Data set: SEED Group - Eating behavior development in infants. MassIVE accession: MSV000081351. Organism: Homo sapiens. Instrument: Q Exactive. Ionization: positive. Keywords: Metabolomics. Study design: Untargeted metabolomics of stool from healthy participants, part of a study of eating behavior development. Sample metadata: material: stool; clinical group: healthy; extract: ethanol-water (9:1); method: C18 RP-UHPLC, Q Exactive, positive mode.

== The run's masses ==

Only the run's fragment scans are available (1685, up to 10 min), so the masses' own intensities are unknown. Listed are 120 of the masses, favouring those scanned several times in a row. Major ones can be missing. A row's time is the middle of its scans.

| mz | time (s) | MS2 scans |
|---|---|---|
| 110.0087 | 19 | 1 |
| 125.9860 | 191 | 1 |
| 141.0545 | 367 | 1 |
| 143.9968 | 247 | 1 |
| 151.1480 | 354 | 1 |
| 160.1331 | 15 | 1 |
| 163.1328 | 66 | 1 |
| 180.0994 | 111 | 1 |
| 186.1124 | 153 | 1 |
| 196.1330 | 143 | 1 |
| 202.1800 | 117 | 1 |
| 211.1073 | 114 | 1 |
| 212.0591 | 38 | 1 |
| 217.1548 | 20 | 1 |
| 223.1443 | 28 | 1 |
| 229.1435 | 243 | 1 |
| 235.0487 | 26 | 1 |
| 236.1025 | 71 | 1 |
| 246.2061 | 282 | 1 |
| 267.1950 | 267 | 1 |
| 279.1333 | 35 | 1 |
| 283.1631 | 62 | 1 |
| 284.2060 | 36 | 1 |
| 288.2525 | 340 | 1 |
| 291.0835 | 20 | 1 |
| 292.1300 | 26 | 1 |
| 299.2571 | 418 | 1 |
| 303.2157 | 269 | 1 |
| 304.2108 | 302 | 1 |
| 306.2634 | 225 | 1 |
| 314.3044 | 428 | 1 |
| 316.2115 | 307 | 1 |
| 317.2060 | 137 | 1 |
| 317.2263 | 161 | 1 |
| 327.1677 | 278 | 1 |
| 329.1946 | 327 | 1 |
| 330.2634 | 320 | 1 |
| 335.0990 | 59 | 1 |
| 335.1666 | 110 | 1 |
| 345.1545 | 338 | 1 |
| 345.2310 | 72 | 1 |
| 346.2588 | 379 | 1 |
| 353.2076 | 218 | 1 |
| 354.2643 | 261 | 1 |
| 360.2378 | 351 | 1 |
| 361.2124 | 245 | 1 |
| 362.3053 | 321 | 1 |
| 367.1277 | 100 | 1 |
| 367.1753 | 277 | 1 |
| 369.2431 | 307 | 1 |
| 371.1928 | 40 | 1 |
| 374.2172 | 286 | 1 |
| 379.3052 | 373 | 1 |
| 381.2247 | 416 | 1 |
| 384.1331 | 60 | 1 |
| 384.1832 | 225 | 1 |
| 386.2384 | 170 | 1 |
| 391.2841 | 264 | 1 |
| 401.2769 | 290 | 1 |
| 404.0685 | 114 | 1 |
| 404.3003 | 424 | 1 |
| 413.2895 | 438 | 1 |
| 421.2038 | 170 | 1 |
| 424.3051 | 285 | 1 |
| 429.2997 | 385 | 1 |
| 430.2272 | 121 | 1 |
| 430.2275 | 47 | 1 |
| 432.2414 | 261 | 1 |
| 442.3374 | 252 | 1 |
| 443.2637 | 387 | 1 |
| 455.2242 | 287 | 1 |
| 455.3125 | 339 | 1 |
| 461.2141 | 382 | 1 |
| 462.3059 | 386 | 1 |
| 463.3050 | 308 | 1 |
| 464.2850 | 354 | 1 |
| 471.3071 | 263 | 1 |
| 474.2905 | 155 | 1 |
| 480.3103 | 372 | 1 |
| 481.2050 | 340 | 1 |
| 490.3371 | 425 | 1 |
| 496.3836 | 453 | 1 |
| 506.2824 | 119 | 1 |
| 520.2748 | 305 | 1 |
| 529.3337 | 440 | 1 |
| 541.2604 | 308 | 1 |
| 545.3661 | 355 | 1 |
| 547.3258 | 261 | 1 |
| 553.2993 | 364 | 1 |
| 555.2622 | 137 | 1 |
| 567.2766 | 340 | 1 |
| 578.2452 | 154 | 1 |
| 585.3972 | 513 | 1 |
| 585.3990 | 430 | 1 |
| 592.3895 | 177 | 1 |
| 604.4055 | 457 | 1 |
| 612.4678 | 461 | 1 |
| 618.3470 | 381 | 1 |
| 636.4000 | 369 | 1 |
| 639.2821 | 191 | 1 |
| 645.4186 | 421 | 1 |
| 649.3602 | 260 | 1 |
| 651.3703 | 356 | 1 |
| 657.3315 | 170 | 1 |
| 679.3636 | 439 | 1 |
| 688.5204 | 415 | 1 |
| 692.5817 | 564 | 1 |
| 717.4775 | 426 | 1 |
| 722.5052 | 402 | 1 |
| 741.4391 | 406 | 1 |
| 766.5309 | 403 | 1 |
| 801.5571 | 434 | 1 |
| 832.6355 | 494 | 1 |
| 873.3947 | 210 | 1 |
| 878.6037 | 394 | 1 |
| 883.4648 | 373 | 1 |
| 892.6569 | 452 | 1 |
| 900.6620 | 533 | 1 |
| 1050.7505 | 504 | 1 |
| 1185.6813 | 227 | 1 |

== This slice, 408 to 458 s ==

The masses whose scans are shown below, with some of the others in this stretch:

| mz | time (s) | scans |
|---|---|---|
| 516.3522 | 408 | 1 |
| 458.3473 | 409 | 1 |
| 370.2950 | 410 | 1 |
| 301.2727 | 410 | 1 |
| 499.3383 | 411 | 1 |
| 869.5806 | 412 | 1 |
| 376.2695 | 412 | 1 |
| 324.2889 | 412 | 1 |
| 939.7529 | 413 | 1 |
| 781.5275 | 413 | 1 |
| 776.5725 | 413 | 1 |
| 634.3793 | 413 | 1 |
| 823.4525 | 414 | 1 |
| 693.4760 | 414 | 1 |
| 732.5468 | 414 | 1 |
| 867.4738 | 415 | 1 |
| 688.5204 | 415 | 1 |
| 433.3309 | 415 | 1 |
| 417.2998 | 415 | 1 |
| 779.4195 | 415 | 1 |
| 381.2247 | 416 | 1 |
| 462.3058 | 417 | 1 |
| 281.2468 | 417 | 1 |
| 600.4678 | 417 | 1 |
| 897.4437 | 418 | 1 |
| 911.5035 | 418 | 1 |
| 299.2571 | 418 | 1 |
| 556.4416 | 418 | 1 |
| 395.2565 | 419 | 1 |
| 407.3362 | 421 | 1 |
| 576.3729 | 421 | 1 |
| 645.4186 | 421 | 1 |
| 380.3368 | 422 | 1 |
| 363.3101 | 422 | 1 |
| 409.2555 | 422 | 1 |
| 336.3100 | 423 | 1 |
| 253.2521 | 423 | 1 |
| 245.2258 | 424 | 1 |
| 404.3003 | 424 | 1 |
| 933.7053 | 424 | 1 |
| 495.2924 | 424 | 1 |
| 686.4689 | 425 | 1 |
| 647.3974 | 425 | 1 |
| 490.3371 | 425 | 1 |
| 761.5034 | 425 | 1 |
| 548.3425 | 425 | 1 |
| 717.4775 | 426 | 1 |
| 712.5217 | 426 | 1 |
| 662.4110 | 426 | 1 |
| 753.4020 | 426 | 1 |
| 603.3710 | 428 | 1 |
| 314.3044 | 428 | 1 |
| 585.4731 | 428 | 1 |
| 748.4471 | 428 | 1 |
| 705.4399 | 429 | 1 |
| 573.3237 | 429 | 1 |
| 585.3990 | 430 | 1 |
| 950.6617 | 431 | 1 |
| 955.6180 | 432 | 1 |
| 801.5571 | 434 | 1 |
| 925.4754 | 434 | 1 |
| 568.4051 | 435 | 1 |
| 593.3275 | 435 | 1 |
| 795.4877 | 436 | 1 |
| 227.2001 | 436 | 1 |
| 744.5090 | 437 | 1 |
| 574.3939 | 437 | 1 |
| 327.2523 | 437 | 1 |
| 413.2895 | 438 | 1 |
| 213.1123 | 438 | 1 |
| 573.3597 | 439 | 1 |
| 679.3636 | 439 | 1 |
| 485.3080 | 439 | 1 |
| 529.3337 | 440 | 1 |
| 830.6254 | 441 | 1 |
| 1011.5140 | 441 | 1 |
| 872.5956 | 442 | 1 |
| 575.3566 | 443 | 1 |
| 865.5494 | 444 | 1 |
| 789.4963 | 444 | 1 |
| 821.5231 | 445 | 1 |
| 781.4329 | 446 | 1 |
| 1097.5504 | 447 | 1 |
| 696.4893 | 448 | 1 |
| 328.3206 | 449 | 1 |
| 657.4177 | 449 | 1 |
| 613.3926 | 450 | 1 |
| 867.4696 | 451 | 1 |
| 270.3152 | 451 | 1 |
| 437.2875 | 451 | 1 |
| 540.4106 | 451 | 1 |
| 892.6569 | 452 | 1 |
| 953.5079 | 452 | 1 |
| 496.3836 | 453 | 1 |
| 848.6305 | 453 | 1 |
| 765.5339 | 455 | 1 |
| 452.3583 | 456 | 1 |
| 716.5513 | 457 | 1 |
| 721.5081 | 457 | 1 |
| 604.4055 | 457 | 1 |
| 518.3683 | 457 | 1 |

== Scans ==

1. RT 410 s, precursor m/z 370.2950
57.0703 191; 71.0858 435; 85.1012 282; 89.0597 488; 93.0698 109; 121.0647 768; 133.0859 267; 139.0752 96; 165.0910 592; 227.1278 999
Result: Likely formula C21H36O4 ([M+NH4]+, ion C21H40NO4+). Likely class: Phenol ethers.
Assigned peaks: m/z 227.1278 C12H19O4+; m/z 165.0910 C10H13O2+; m/z 139.0752 C8H11O2+; m/z 121.0647 C8H9O+; m/z 93.0698 C7H9+; m/z 85.1012 C6H13+; m/z 71.0858 C5H11+; m/z 57.0703 C4H9+
Chance of each structure for C21H36O4 [M+NH4]+: 0.29 CCCCCCC(C)(C)c1ccc(OCCOCCOCCO)cc1; 0.71 something else

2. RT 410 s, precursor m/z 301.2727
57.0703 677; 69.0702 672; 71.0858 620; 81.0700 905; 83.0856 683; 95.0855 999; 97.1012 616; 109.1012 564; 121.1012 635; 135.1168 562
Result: Likely formula C18H36O3 ([M+H]+, ion C18H37O3+). Likely class: Fatty Acyls.
Assigned peaks: m/z 135.1168 C10H15+; m/z 121.1012 C9H13+; m/z 109.1012 C8H13+; m/z 97.1012 C7H13+; m/z 95.0855 C7H11+; m/z 83.0856 C6H11+; m/z 81.0700 C6H9+; m/z 71.0858 C5H11+; m/z 69.0702 C5H9+; m/z 57.0703 C4H9+
Chance of each structure for C18H36O3 [M+H]+: 0.13 18-hydroxyoctadecanoic acid, O=C(O)CCCCCCCCCCCCCCCCCO; 0.07 10(S)-Hydroxyoctadecanoic acid, CCCCCCCCC(O)CCCCCCCCC(=O)O; 0.80 something else

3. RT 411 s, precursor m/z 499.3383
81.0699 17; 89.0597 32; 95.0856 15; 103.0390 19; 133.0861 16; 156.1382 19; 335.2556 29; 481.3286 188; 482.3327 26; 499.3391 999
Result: Likely formula C29H48O5 ([M+Na]+, ion C29H48NaO5+). Likely class: Prenol lipids.
Assigned peaks: m/z 499.3391 C29H48NaO5+ precursor; m/z 481.3286 C29H46NaO4+; m/z 335.2556 C19H36NaO3+; m/z 103.0390 C4H7O3+; m/z 95.0856 C7H11+; m/z 81.0699 C6H9+
Chance of each structure for C29H48O5 [M+Na]+: 0.21 CC1=C(C)C(=O)C(CCC(C)(O)CCCC(C)CCCC(C)CCCC(C)C(=O)O)=C(C)C1=O; 0.09 Cc1c(C)c2c(c(C)c1O)CCC(C)(CCCC(C)CCCC(C)(O)CCCC(C)C(=O)O)O2 (in silico); 0.70 something else

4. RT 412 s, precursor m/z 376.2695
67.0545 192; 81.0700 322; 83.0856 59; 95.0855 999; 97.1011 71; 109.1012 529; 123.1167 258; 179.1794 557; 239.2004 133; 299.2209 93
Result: Likely formula C19H34O6 ([M+NH4]+, ion C19H38NO6+).
Assigned peaks: m/z 299.2209 C17H31O4+; m/z 239.2004 C15H27O2+; m/z 179.1794 C13H23+; m/z 123.1167 C9H15+; m/z 109.1012 C8H13+; m/z 97.1011 C7H13+; m/z 95.0855 C7H11+; m/z 83.0856 C6H11+; m/z 81.0700 C6H9+; m/z 67.0545 C5H7+
Chance of each structure for C19H34O6 [M+NH4]+: 0.08 (8,10-diacetyloxy-5,7,9-trimethyldecyl) acetate, CC(=O)OCCCCC(C)CC(C)C(OC(C)=O)C(C)COC(C)=O; 0.06 2,2-bis(acetyloxymethyl)undecyl acetate, CCCCCCCCCC(COC(C)=O)(COC(C)=O)COC(C)=O; 0.03 CCCCCCCCCCC(OC(C)=O)C(COC(C)=O)OC(C)=O (in silico); 0.83 something else

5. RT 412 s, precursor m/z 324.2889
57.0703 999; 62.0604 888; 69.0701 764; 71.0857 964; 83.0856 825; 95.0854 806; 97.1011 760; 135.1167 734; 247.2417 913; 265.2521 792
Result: N-acylethanolamine; NAE 18:2; C20H37NO2; [M+H]+.
Assigned peaks: m/z 265.2521 C18H33O+; m/z 247.2417 C18H31+; m/z 135.1167 C10H15+; m/z 97.1011 C7H13+; m/z 95.0854 C7H11+; m/z 83.0856 C6H11+; m/z 71.0857 C5H11+; m/z 69.0701 C5H9+; m/z 62.0604 C2H8NO+; m/z 57.0703 C4H9+

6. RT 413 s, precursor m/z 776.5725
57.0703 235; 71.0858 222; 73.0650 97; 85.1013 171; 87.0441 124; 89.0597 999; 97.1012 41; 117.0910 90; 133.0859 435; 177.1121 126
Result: Likely formula C38H78O14 ([M+NH4]+, ion C38H82NO14+). Likely class: Organooxygen compounds.
Assigned peaks: m/z 177.1121 C8H17O4+; m/z 133.0859 C6H13O3+; m/z 117.0910 C6H13O2+; m/z 97.1012 C7H13+; m/z 89.0597 C4H9O2+; m/z 87.0441 C4H7O2+; m/z 85.1013 C6H13+; m/z 73.0650 C4H9O+; m/z 71.0858 C5H11+; m/z 57.0703 C4H9+
Chance of each structure for C38H78O14 [M+NH4]+: 0.47 CCCCCCCCCCCCOCCOCCOCCOCCOCCOCCOCCOCCOCCOCCOCCOCCOCCO; 0.53 something else

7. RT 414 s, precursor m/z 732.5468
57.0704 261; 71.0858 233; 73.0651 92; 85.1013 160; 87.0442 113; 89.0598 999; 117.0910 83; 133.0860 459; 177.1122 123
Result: Likely formula C36H74O13 ([M+NH4]+, ion C36H78NO13+). Likely class: Organooxygen compounds.
Assigned peaks: m/z 177.1122 C8H17O4+; m/z 133.0860 C6H13O3+; m/z 117.0910 C6H13O2+; m/z 89.0598 C4H9O2+; m/z 87.0442 C4H7O2+; m/z 85.1013 C6H13+; m/z 73.0651 C4H9O+; m/z 71.0858 C5H11+; m/z 57.0704 C4H9+
Chance of each structure for C36H74O13 [M+NH4]+: 0.46 CCCCCCCCCCCCOCCOCCOCCOCCOCCOCCOCCOCCOCCOCCOCCOCCO; 0.54 something else

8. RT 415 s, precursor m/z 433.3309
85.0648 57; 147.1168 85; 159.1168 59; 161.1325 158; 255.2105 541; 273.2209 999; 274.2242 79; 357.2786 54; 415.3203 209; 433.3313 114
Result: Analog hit: Tigogenin | CC1CCC2(OC1)OC1CC3C4CCC5CC(O)CCC5(C)C4CCC3(C)C1C2C | [M+H]+ | delta +15.9949 | +O. Likely C27H44O4, observed as [M+H]+. The formula is firmer than the structure.
Assigned peaks: m/z 433.3313 C27H45O4+ precursor; m/z 273.2209 C19H29O+; m/z 255.2105 C19H27+; m/z 161.1325 C12H17+; m/z 159.1168 C12H15+; m/z 147.1168 C11H15+; m/z 85.0648 C5H9O+

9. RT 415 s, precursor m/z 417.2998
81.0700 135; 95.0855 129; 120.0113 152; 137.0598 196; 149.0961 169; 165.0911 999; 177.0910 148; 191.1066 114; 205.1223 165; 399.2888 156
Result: The ion is C26H41O4+. Likely class: Prenol lipids.
Assigned peaks: m/z 399.2888 C26H39O3+; m/z 205.1223 C13H17O2+; m/z 191.1066 C12H15O2+; m/z 177.0910 C11H13O2+; m/z 165.0911 C10H13O2+; m/z 149.0961 C10H13O+; m/z 137.0598 C8H9O2+; m/z 95.0855 C7H11+; m/z 81.0700 C6H9+

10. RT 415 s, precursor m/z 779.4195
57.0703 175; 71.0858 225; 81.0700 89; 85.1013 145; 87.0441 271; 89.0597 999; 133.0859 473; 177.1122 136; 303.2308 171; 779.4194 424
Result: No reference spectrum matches. Formula: undetermined. By mass alone: 89.0597 C4H9O2+, 87.0441 C4H7O2+, 85.1013 C6H13+, 81.0700 C6H9+, 71.0858 C5H11+, 57.0703 C4H9+. Commonly read as 89.0597 (polyethylene glycol unit), though other structures fit.

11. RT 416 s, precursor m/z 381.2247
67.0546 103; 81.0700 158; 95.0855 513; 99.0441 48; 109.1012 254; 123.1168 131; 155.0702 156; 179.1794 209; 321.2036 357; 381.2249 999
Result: Comes out with scan 4, and together they fit one molecule, C19H34O6, as [M+NH4]+ there and [M+Na]+ here. That would make the ion C19H34NaO6+.
Assigned peaks: m/z 381.2249 C19H34NaO6+ precursor; m/z 321.2036 C17H30NaO4+; m/z 179.1794 C13H23+; m/z 155.0702 C8H11O3+; m/z 123.1168 C9H15+; m/z 109.1012 C8H13+; m/z 99.0441 C5H7O2+; m/z 95.0855 C7H11+; m/z 81.0700 C6H9+; m/z 67.0546 C5H7+
Chance of each structure for C19H34O6 [M+Na]+: 0.10 CCCCCCCCCCC(OC(C)=O)C(COC(C)=O)OC(C)=O (in silico); 0.07 (8,10-diacetyloxy-5,7,9-trimethyldecyl) acetate, CC(=O)OCCCCC(C)CC(C)C(OC(C)=O)C(C)COC(C)=O; 0.03 2,2-bis(acetyloxymethyl)undecyl acetate, CCCCCCCCCC(COC(C)=O)(COC(C)=O)COC(C)=O; 0.80 something else

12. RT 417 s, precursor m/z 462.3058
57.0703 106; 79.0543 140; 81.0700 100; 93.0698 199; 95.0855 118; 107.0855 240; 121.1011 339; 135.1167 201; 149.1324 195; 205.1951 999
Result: Likely formula C23H40O8 ([M+NH4]+, ion C23H44NO8+).
Assigned peaks: m/z 205.1951 C15H25+; m/z 149.1324 C11H17+; m/z 135.1167 C10H15+; m/z 121.1011 C9H13+; m/z 107.0855 C8H11+; m/z 95.0855 C7H11+; m/z 93.0698 C7H9+; m/z 81.0700 C6H9+; m/z 79.0543 C6H7+; m/z 57.0703 C4H9+

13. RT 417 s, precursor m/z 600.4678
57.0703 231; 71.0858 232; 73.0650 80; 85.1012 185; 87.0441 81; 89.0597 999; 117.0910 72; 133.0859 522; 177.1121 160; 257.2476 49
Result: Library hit: Polidocanol; C30H62O10; [M+NH4]+; O(CCOCCOCCOCCOCCO)CCOCCOCCOCCOCCCCCCCCCCCC. Chain, branch and double-bond positions are not determined. (Organic oxygen compounds / Organooxygen compounds).
Assigned peaks: m/z 257.2476 C16H33O2+; m/z 177.1121 C8H17O4+; m/z 133.0859 C6H13O3+; m/z 117.0910 C6H13O2+; m/z 89.0597 C4H9O2+; m/z 87.0441 C4H7O2+; m/z 85.1012 C6H13+; m/z 73.0650 C4H9O+; m/z 71.0858 C5H11+; m/z 57.0703 C4H9+

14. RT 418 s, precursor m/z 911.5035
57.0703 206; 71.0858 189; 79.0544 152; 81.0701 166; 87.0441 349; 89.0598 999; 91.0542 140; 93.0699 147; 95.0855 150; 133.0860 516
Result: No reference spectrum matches. Formula: undetermined. By mass alone: 133.0860 C6H13O3+, 95.0855 C7H11+, 93.0699 C7H9+, 91.0542 C7H7+, 89.0598 C4H9O2+, 87.0441 C4H7O2+, 81.0701 C6H9+, 79.0544 C6H7+, 71.0858 C5H11+, 57.0703 C4H9+. Commonly read as 133.0860 (polyethylene glycol unit), 89.0598 (polyethylene glycol unit), though other structures fit.

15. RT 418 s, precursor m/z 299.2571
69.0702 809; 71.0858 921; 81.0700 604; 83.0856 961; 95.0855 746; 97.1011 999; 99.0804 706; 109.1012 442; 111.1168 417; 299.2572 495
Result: The ion is C18H35O3+.
Assigned peaks: m/z 299.2572 C18H35O3+ precursor; m/z 111.1168 C8H15+; m/z 109.1012 C8H13+; m/z 99.0804 C6H11O+; m/z 97.1011 C7H13+; m/z 95.0855 C7H11+; m/z 83.0856 C6H11+; m/z 81.0700 C6H9+; m/z 71.0858 C5H11+; m/z 69.0702 C5H9+

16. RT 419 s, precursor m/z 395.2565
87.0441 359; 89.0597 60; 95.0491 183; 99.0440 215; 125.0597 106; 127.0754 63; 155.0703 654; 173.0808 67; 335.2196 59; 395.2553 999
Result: Ion formula probably C24H36NaO3+. Another ion of the same compound would help confirm this.
Assigned peaks: m/z 395.2553 C24H36NaO3+ precursor; m/z 155.0703 C8H11O3+; m/z 127.0754 C7H11O2+; m/z 125.0597 C7H9O2+; m/z 99.0440 C5H7O2+; m/z 95.0491 C6H7O+; m/z 87.0441 C4H7O2+

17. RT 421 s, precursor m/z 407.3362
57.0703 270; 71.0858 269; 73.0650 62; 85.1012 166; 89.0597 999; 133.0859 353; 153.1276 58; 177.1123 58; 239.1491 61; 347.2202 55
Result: Level 3: C22H46O6 | [M+H]+ | Laureth-5 or isomer | CCCCCCCCCCCCOCCOCCOCCOCCOCCO The spectrum does not place double bonds or branches. Compound class: Organic oxygen compounds / Organooxygen compounds.
Assigned peaks: m/z 239.1491 C10H23O6+; m/z 85.1012 C6H13+; m/z 73.0650 C4H9O+; m/z 71.0858 C5H11+; m/z 57.0703 C4H9+

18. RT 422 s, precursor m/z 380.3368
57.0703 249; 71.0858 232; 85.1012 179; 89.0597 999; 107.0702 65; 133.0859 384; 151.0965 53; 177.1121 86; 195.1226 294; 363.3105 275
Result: Likely 3,6,9,12-Tetraoxatetracosan-1-ol, CCCCCCCCCCCCOCCOCCOCCOCCO or a close isomer (C20H42O5, [M+NH4]+). Likely class: Organooxygen compounds.
Assigned peaks: m/z 363.3105 C20H43O5+; m/z 195.1226 C8H19O5+; m/z 151.0965 C6H15O4+; m/z 107.0702 C4H11O3+; m/z 85.1012 C6H13+; m/z 71.0858 C5H11+; m/z 57.0703 C4H9+

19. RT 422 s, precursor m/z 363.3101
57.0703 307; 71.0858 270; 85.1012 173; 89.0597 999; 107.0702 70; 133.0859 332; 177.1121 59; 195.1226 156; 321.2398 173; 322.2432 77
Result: Appears at about the same time as scan 18, and together they fit one molecule, C20H42O5, as [M+NH4]+ there and [M+H]+ here. Formula C20H42O5, ion [M+H]+. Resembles 3,6,9,12-Tetraoxatetracosan-1-ol (C(COCCOCCO)OCCOCCCCCCCCCCCC) but not peak for peak; possibly an isomer. The spectrum does not place double bonds or branches.
Assigned peaks: m/z 195.1226 C8H19O5+; m/z 107.0702 C4H11O3+; m/z 85.1012 C6H13+; m/z 71.0858 C5H11+; m/z 57.0703 C4H9+

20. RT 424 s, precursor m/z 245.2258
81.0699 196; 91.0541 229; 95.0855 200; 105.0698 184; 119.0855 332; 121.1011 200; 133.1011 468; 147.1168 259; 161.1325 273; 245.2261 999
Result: Level 4: C18H29+.
Assigned peaks: m/z 245.2261 C18H29+ precursor; m/z 161.1325 C12H17+; m/z 147.1168 C11H15+; m/z 133.1011 C10H13+; m/z 121.1011 C9H13+; m/z 119.0855 C9H11+; m/z 105.0698 C8H9+; m/z 95.0855 C7H11+; m/z 91.0541 C7H7+; m/z 81.0699 C6H9+

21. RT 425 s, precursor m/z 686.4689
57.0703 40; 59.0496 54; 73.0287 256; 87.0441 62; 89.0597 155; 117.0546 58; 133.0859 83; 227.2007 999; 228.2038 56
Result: Likely formula C33H64O13 ([M+NH4]+, ion C33H68NO13+). Likely class: Carboxylic acids and derivatives.
Assigned peaks: m/z 227.2007 C14H27O2+; m/z 133.0859 C6H13O3+; m/z 117.0546 C5H9O3+; m/z 89.0597 C4H9O2+; m/z 87.0441 C4H7O2+; m/z 73.0287 C3H5O2+; m/z 59.0496 C3H7O+; m/z 57.0703 C4H9+
Chance of each structure for C33H64O13 [M+NH4]+: 0.34 CCCCCCCCCCCC(=O)OCCOCCOCCOCCOCCOCCOCCOCCOCCOCC(=O)OC; 0.26 CCCCCCCCCCCC(=O)OCCOCCOCCOCCOCCOCCOCCOCCOCCOCCC(=O)O; 0.40 something else

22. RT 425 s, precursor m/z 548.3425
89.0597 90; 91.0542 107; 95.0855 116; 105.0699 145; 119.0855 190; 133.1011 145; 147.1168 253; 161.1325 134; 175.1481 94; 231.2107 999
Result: Ion formula probably C27H50NO10+.
Assigned peaks: m/z 231.2107 C17H27+; m/z 175.1481 C13H19+; m/z 161.1325 C12H17+; m/z 147.1168 C11H15+; m/z 133.1011 C10H13+; m/z 119.0855 C9H11+; m/z 105.0699 C8H9+; m/z 95.0855 C7H11+; m/z 91.0542 C7H7+; m/z 89.0597 C4H9O2+

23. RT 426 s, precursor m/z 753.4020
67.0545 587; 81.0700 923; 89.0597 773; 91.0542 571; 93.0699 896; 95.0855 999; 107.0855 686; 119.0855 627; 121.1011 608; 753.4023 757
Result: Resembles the [M+H]+ spectrum of 3-Ara-28-Glc-Bayogenin (CC1(C)CCC2(C(=O)OC3OC(CO)C(O)C(O)C3O)CCC3(C)C(=CCC4C5(C)CC(O)C(OC6OCC(O)C(O)C6O)C(C)(CO)C5CCC43C)C2C1, m/z 783.4525); the precursor differs by -C2H6. Formula C39H60O14, [M+H]+. Treat the relationship as a lead only.
Assigned peaks: m/z 753.4023 C39H61O14+ precursor; m/z 121.1011 C9H13+; m/z 119.0855 C9H11+; m/z 107.0855 C8H11+; m/z 95.0855 C7H11+; m/z 93.0699 C7H9+; m/z 91.0542 C7H7+; m/z 81.0700 C6H9+; m/z 67.0545 C5H7+

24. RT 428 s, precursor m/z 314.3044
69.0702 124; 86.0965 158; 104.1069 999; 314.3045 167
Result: Likely formula C19H39NO2 ([M+H]+, ion C19H40NO2+).
Assigned peaks: m/z 314.3045 C19H40NO2+ precursor; m/z 104.1069 C5H14NO+; m/z 86.0965 C5H12N+; m/z 69.0702 C5H9+
Chance of each structure for C19H39NO2 [M+H]+: 0.16 N-[(2R)-1-hydroxy-3-methylbutan-2-yl]tetradecanamide, CCCCCCCCCCCCCC(=O)NC(CO)C(C)C; 0.84 something else

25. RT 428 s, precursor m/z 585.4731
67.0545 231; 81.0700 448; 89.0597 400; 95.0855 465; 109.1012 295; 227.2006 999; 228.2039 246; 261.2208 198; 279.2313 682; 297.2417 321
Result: Ion formula probably C34H65O7+.
Assigned peaks: m/z 297.2417 C18H33O3+; m/z 279.2313 C18H31O2+; m/z 261.2208 C18H29O+; m/z 227.2006 C14H27O2+; m/z 109.1012 C8H13+; m/z 95.0855 C7H11+; m/z 81.0700 C6H9+; m/z 67.0545 C5H7+

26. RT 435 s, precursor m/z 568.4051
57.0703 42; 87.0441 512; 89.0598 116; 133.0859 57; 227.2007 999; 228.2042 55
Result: [M+NH4]+ of C28H54O10; a weak lead is CCCCCCCCCCCC(=O)OCCOCCOCCOCCOCCOCCOCCC(=O)OC or something close to it. Likely class: Fatty Acyls.
Assigned peaks: m/z 227.2007 C14H27O2+; m/z 133.0859 C6H13O3+; m/z 89.0598 C4H9O2+; m/z 87.0441 C4H7O2+; m/z 57.0703 C4H9+
Chance of each structure for C28H54O10 [M+NH4]+: 0.41 CCCCCCCCCCCC(=O)OCCOCCOCCOCCOCCOCCOCCC(=O)OC; 0.26 CCCCCCCCCCCC(=O)OCCOCCOCCOCCOCCOCCOCCOC(C)=O; 0.33 something else

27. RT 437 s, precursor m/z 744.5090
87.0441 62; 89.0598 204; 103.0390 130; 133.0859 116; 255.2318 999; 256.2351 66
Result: Likely formula C36H70O14 ([M+NH4]+, ion C36H74NO14+).
Assigned peaks: m/z 255.2318 C16H31O2+; m/z 133.0859 C6H13O3+; m/z 103.0390 C4H7O3+; m/z 89.0598 C4H9O2+; m/z 87.0441 C4H7O2+
Chance of each structure for C36H70O14 [M+NH4]+: 0.16 CCCCCCCCCCCCCC(=O)OCCOCCOCCOCCOCCOCCOCCOCCOCCOCCOCC(=O)O (in silico); 0.84 something else

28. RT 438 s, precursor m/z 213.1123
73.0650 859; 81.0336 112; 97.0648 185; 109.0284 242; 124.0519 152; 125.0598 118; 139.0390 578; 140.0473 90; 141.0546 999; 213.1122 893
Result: Likely formula C11H16O4 ([M+H]+, ion C11H17O4+).
Assigned peaks: m/z 213.1122 C11H17O4+ precursor; m/z 141.0546 C7H9O3+; m/z 139.0390 C7H7O3+; m/z 125.0598 C7H9O2+; m/z 124.0519 C7H8O2+•; m/z 109.0284 C6H5O2+; m/z 97.0648 C6H9O+; m/z 81.0336 C5H5O+; m/z 73.0650 C4H9O+

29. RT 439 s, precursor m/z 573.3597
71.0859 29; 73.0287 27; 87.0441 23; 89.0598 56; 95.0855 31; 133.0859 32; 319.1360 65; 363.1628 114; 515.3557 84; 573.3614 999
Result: Elutes with scan 26, and the two masses fit one molecule, C28H54O10, as [M+NH4]+ there and [M+Na]+ here. The ion is then C28H54NaO10+.
Assigned peaks: m/z 573.3614 C28H54NaO10+ precursor; m/z 363.1628 C14H28NaO9+; m/z 319.1360 C12H24NaO8+; m/z 133.0859 C6H13O3+; m/z 95.0855 C7H11+; m/z 89.0598 C4H9O2+; m/z 87.0441 C4H7O2+; m/z 73.0287 C3H5O2+; m/z 71.0859 C5H11+
Chance of each structure for C28H54O10 [M+Na]+: 0.11 CCCCCCCCCCCCCC(=O)OCCOCCOCCOCCOCCOCCOCC(=O)O (in silico); 0.89 something else

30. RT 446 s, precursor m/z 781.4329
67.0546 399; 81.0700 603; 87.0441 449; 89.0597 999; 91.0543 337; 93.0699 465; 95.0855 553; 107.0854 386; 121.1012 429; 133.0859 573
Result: Level 4: C41H64O14 | [M+H]+.
Assigned peaks: m/z 133.0859 C6H13O3+; m/z 121.1012 C9H13+; m/z 107.0854 C8H11+; m/z 95.0855 C7H11+; m/z 93.0699 C7H9+; m/z 91.0543 C7H7+; m/z 89.0597 C4H9O2+; m/z 87.0441 C4H7O2+; m/z 81.0700 C6H9+; m/z 67.0546 C5H7+

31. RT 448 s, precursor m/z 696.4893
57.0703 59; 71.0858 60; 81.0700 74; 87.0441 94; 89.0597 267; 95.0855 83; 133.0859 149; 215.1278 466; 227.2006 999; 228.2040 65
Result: Likely formula C35H66O12 ([M+NH4]+, ion C35H70NO12+).
Assigned peaks: m/z 227.2006 C14H27O2+; m/z 215.1278 C11H19O4+; m/z 133.0859 C6H13O3+; m/z 95.0855 C7H11+; m/z 89.0597 C4H9O2+; m/z 87.0441 C4H7O2+; m/z 81.0700 C6H9+; m/z 71.0858 C5H11+; m/z 57.0703 C4H9+
Chance of each structure for C35H66O12 [M+NH4]+: 0.14 CCCCCCCCCCCC(=O)OCCOCCOCCOCCOCCOCCOCCOC(=O)CCCCCCCC(=O)O (in silico); 0.04 C#CCOCCOCCOCCOCCOCCOCCOCCOCCOCCOCCOC(=O)CCCCCCCCCCC; 0.82 something else

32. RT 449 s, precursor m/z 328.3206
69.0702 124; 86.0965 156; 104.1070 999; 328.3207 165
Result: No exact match. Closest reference: Pentadecanoyl Ethanolamide, CCCCCCCCCCCCCCC(=O)NCCO ([M+H]+ 286.2741), shifted by +42.0470 (+C3H6). Ion C20H42NO2+, neutral C20H41NO2. Most simply C3H6 more (longer chain), position undetermined. Treat the relationship as a lead only.
Assigned peaks: m/z 328.3207 C20H42NO2+ precursor; m/z 104.1070 C5H14NO+; m/z 69.0702 C5H9+

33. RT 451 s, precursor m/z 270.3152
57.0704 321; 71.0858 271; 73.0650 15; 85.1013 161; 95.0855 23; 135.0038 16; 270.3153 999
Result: The ion is C18H40N+. Likely class: Organonitrogen compounds.
Assigned peaks: m/z 270.3153 C18H40N+ precursor; m/z 85.1013 C6H13+; m/z 71.0858 C5H11+; m/z 57.0704 C4H9+

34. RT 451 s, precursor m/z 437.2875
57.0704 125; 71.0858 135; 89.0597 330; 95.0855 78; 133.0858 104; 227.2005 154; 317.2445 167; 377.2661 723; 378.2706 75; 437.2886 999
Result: Likely formula C23H42O6 ([M+Na]+, ion C23H42NaO6+). A better scan would help confirm this.
Assigned peaks: m/z 437.2886 C23H42NaO6+ precursor; m/z 377.2661 C21H38NaO4+; m/z 317.2445 C19H34NaO2+; m/z 227.2005 C14H27O2+; m/z 95.0855 C7H11+; m/z 71.0858 C5H11+; m/z 57.0704 C4H9+

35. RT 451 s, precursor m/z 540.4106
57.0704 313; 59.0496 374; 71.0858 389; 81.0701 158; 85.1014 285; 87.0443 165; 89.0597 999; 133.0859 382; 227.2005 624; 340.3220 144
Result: Likely formula C27H54O9 ([M+NH4]+, ion C27H58NO9+).
Assigned peaks: m/z 227.2005 C14H27O2+; m/z 133.0859 C6H13O3+; m/z 89.0597 C4H9O2+; m/z 87.0443 C4H7O2+; m/z 85.1014 C6H13+; m/z 81.0701 C6H9+; m/z 71.0858 C5H11+; m/z 59.0496 C3H7O+; m/z 57.0704 C4H9+

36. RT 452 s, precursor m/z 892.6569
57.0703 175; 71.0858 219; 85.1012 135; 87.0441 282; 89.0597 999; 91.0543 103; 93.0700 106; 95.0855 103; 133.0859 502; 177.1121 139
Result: Ion formula probably C44H94NO16+.
Assigned peaks: m/z 177.1121 C8H17O4+; m/z 133.0859 C6H13O3+; m/z 95.0855 C7H11+; m/z 93.0700 C7H9+; m/z 91.0543 C7H7+; m/z 89.0597 C4H9O2+; m/z 87.0441 C4H7O2+; m/z 85.1012 C6H13+; m/z 71.0858 C5H11+; m/z 57.0703 C4H9+

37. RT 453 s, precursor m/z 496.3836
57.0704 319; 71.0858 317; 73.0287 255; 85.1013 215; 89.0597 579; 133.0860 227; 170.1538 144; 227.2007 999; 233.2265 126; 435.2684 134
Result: Ion formula probably C25H54NO8+. This spectrum alone may not be enough to confirm it.
Assigned peaks: m/z 233.2265 C17H29+; m/z 227.2007 C14H27O2+; m/z 170.1538 C10H20NO+; m/z 133.0860 C6H13O3+; m/z 89.0597 C4H9O2+; m/z 85.1013 C6H13+; m/z 73.0287 C3H5O2+; m/z 71.0858 C5H11+; m/z 57.0704 C4H9+

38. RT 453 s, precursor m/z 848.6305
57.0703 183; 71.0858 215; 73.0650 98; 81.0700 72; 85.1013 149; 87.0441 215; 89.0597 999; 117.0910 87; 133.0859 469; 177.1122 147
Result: Likely formula C42H86O15 ([M+NH4]+, ion C42H90NO15+). Likely class: Organooxygen compounds.
Assigned peaks: m/z 177.1122 C8H17O4+; m/z 133.0859 C6H13O3+; m/z 117.0910 C6H13O2+; m/z 89.0597 C4H9O2+; m/z 87.0441 C4H7O2+; m/z 85.1013 C6H13+; m/z 81.0700 C6H9+; m/z 73.0650 C4H9O+; m/z 71.0858 C5H11+; m/z 57.0703 C4H9+

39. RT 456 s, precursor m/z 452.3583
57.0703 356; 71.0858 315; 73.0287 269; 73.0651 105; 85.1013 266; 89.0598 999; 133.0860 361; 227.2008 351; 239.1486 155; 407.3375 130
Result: Likely formula C23H46O7 ([M+NH4]+, ion C23H50NO7+). Likely class: Carboxylic acids and derivatives.
Assigned peaks: m/z 407.3375 C22H47O6+; m/z 239.1486 C10H23O6+; m/z 227.2008 C14H27O2+; m/z 133.0860 C6H13O3+; m/z 89.0598 C4H9O2+; m/z 85.1013 C6H13+; m/z 73.0651 C4H9O+; m/z 73.0287 C3H5O2+; m/z 71.0858 C5H11+; m/z 57.0703 C4H9+
Chance of each structure for C23H46O7 [M+NH4]+: 0.09 CCCCCCCCCCCCOCCOCCOCCOCCOCCOC=O (in silico); 0.07 C=CCCCCCCCCCOCCOCCOCCOCCOCCOCCO; 0.84 something else

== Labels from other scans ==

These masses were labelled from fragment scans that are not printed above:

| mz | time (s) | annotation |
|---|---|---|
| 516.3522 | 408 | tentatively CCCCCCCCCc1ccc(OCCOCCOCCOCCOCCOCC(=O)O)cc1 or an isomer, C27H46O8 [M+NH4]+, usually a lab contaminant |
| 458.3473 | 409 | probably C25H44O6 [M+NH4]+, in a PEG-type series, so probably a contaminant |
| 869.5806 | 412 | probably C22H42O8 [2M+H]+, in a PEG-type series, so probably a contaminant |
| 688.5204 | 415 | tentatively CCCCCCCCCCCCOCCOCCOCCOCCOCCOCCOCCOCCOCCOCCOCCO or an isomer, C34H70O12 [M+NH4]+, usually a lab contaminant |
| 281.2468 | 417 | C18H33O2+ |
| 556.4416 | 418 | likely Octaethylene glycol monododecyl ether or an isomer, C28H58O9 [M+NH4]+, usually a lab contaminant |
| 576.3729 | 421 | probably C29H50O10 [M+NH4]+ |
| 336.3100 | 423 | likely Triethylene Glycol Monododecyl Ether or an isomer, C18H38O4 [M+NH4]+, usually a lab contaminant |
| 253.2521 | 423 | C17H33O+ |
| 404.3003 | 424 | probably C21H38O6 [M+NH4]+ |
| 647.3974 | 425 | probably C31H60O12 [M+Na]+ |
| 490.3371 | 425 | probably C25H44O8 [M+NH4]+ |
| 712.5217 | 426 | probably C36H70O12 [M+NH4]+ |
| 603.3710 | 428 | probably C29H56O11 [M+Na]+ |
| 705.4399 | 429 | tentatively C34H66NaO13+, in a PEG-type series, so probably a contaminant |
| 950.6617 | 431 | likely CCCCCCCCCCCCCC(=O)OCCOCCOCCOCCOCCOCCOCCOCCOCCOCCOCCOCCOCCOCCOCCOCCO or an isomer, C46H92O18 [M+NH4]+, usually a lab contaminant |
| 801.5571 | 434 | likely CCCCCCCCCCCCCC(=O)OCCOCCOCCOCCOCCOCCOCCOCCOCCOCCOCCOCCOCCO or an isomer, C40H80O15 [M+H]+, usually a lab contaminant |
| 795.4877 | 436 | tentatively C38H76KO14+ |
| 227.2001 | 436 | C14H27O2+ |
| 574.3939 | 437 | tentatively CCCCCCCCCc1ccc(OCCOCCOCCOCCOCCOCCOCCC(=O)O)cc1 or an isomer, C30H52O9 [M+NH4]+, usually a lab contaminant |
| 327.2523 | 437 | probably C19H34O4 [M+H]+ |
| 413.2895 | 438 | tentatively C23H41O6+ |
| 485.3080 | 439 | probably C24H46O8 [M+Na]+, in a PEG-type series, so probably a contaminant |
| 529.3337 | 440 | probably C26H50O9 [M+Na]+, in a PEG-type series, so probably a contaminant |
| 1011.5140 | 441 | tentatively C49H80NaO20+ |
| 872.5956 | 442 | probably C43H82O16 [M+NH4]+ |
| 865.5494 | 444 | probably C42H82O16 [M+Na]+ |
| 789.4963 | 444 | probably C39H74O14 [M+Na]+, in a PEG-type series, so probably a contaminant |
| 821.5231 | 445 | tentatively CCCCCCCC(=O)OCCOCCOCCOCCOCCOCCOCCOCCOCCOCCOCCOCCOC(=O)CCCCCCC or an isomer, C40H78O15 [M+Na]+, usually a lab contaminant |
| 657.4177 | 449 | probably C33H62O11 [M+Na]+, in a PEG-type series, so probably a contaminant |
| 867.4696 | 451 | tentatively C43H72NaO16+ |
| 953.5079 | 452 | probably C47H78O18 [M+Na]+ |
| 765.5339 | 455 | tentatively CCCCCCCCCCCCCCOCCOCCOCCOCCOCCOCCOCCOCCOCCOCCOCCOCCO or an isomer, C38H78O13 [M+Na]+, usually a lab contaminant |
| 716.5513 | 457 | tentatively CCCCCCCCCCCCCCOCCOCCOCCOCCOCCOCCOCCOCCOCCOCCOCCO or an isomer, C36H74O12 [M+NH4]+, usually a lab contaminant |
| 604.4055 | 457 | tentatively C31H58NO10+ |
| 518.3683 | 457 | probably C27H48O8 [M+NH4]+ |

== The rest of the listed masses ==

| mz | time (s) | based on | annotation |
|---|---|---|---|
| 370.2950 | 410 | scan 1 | probably C21H36O4 [M+NH4]+, in a PEG-type series, so probably a contaminant |
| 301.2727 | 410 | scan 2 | probably C18H36O3 [M+H]+ |
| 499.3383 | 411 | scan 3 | probably C29H48O5 [M+Na]+ |
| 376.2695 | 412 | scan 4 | probably C19H34O6 [M+NH4]+ |
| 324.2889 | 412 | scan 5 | NAE 18:2, C20H37NO2 [M+H]+ |
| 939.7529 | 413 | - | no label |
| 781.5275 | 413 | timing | probably [M+Na]+ of the molecule that gives 776.5725 (C38H78O14), in a PEG-type series, so probably a contaminant |
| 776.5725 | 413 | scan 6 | probably C38H78O14 [M+NH4]+, in a PEG-type series, so probably a contaminant |
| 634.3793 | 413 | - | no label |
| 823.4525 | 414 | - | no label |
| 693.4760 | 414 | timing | probably [M+Na]+ of the molecule that gives 688.5204 (C34H70O12), usually a lab contaminant |
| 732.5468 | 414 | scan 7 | probably C36H74O13 [M+NH4]+, in a PEG-type series, so probably a contaminant |
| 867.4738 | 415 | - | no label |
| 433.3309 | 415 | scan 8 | probably C27H44O4 [M+H]+ |
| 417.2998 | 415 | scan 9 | C26H41O4+ |
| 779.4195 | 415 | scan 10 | no label |
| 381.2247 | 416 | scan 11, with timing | probably [M+Na]+ of the molecule that gives 376.2695 (C19H34O6) |
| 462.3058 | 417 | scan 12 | probably C23H40O8 [M+NH4]+ |
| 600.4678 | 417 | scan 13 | putatively Polidocanol or an isomer, C30H62O10 [M+NH4]+, usually a lab contaminant |
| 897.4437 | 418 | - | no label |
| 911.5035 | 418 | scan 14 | no label |
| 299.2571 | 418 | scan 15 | C18H35O3+ |
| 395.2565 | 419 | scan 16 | tentatively C24H36NaO3+ |
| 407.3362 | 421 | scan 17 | tentatively Laureth-5 or an isomer, C22H46O6 [M+H]+, usually a lab contaminant |
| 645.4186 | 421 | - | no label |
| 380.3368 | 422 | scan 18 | likely 3,6,9,12-Tetraoxatetracosan-1-ol or an isomer, C20H42O5 [M+NH4]+, usually a lab contaminant |
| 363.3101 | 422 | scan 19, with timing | probably [M+H]+ of the molecule that gives 380.3368 (likely 3,6,9,12-Tetraoxatetracosan-1-ol or an isomer), usually a lab contaminant |
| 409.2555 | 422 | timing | probably [M+Na]+ of the molecule that gives 404.3003 (C21H38O6) |
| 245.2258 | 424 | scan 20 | C18H29+ |
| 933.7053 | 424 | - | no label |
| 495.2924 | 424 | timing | probably [M+Na]+ of the molecule that gives 490.3371 (C25H44O8) |
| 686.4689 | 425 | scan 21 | probably C33H64O13 [M+NH4]+ |
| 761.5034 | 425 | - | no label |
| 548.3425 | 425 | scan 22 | tentatively C27H50NO10+ |
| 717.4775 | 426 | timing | probably [M+Na]+ of the molecule that gives 712.5217 (C36H70O12) |
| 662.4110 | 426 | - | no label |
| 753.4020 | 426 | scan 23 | probably C39H60O14 [M+H]+ |
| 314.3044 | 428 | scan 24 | probably C19H39NO2 [M+H]+ |
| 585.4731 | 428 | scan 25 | tentatively C34H65O7+ |
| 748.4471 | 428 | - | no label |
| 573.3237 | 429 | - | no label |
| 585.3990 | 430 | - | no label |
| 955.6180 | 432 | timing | probably [M+Na]+ of the molecule that gives 950.6617 (C46H92O18), usually a lab contaminant |
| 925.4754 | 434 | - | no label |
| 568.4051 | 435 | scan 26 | tentatively CCCCCCCCCCCC(=O)OCCOCCOCCOCCOCCOCCOCCC(=O)OC or an isomer, C28H54O10 [M+NH4]+, usually a lab contaminant |
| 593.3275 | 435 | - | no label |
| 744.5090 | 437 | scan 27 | probably C36H70O14 [M+NH4]+ |
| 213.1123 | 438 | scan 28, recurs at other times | probably C11H16O4 [M+H]+ (perhaps background, or a peak's tail) |
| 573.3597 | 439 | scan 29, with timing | probably [M+Na]+ of the molecule that gives 568.4051 (tentatively CCCCCCCCCCCC(=O)OCCOCCOCCOCCOCCOCCOCCC(=O)OC or an isomer), usually a lab contaminant |
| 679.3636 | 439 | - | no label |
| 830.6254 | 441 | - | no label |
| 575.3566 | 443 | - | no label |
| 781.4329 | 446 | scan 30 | probably C41H64O14 [M+H]+ |
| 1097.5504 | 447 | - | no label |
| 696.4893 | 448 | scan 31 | probably C35H66O12 [M+NH4]+ |
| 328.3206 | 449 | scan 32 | probably C20H41NO2 [M+H]+ |
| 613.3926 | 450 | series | probably a PEG-type polymer or detergent, in a series with steps of C2H4O |
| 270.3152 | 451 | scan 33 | C18H40N+ |
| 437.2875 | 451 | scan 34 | probably C23H42O6 [M+Na]+ |
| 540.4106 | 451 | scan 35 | probably C27H54O9 [M+NH4]+ |
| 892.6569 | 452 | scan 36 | tentatively C44H94NO16+ |
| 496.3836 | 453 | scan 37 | tentatively C25H54NO8+ |
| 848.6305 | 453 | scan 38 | probably C42H86O15 [M+NH4]+ |
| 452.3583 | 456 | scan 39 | probably C23H46O7 [M+NH4]+ |
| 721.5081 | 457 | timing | probably [M+Na]+ of the molecule that gives 716.5513 (C36H74O12), usually a lab contaminant |

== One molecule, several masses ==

- At 412 s, 2 masses probably come from one molecule, C19H34O6: 376.2695 [M+NH4]+ and 381.2247 [M+Na]+.
- At 413 s, 2 masses probably come from one molecule, C38H78O14, in a PEG-type series, so probably a contaminant: 776.5725 [M+NH4]+ and 781.5275 [M+Na]+.
- At 415 s, 2 masses probably come from one molecule, tentatively CCCCCCCCCCCCOCCOCCOCCOCCOCCOCCOCCOCCOCCOCCOCCO or an isomer (C34H70O12), usually a lab contaminant: 688.5204 [M+NH4]+ and 693.4760 [M+Na]+.
- At 422 s, 2 masses probably come from one molecule, likely 3,6,9,12-Tetraoxatetracosan-1-ol or an isomer (C20H42O5), usually a lab contaminant: 380.3368 [M+NH4]+ and 363.3101 [M+H]+.
- At 424 s, 2 masses probably come from one molecule, C21H38O6: 404.3003 [M+NH4]+ and 409.2555 [M+Na]+.
- At 425 s, 2 masses probably come from one molecule, C25H44O8: 490.3371 [M+NH4]+ and 495.2924 [M+Na]+.
- At 426 s, 2 masses probably come from one molecule, C36H70O12: 712.5217 [M+NH4]+ and 717.4775 [M+Na]+.
- At 431 s, 2 masses probably come from one molecule, likely CCCCCCCCCCCCCC(=O)OCCOCCOCCOCCOCCOCCOCCOCCOCCOCCOCCOCCOCCOCCOCCOCCO or an isomer (C46H92O18), usually a lab contaminant: 950.6617 [M+NH4]+ and 955.6180 [M+Na]+.
- At 435 s, 2 masses probably come from one molecule, tentatively CCCCCCCCCCCC(=O)OCCOCCOCCOCCOCCOCCOCCC(=O)OC or an isomer (C28H54O10), usually a lab contaminant: 568.4051 [M+NH4]+ and 573.3597 [M+Na]+.
- At 457 s, 2 masses probably come from one molecule, tentatively CCCCCCCCCCCCCCOCCOCCOCCOCCOCCOCCOCCOCCOCCOCCOCCO or an isomer (C36H74O12), usually a lab contaminant: 716.5513 [M+NH4]+ and 721.5081 [M+Na]+.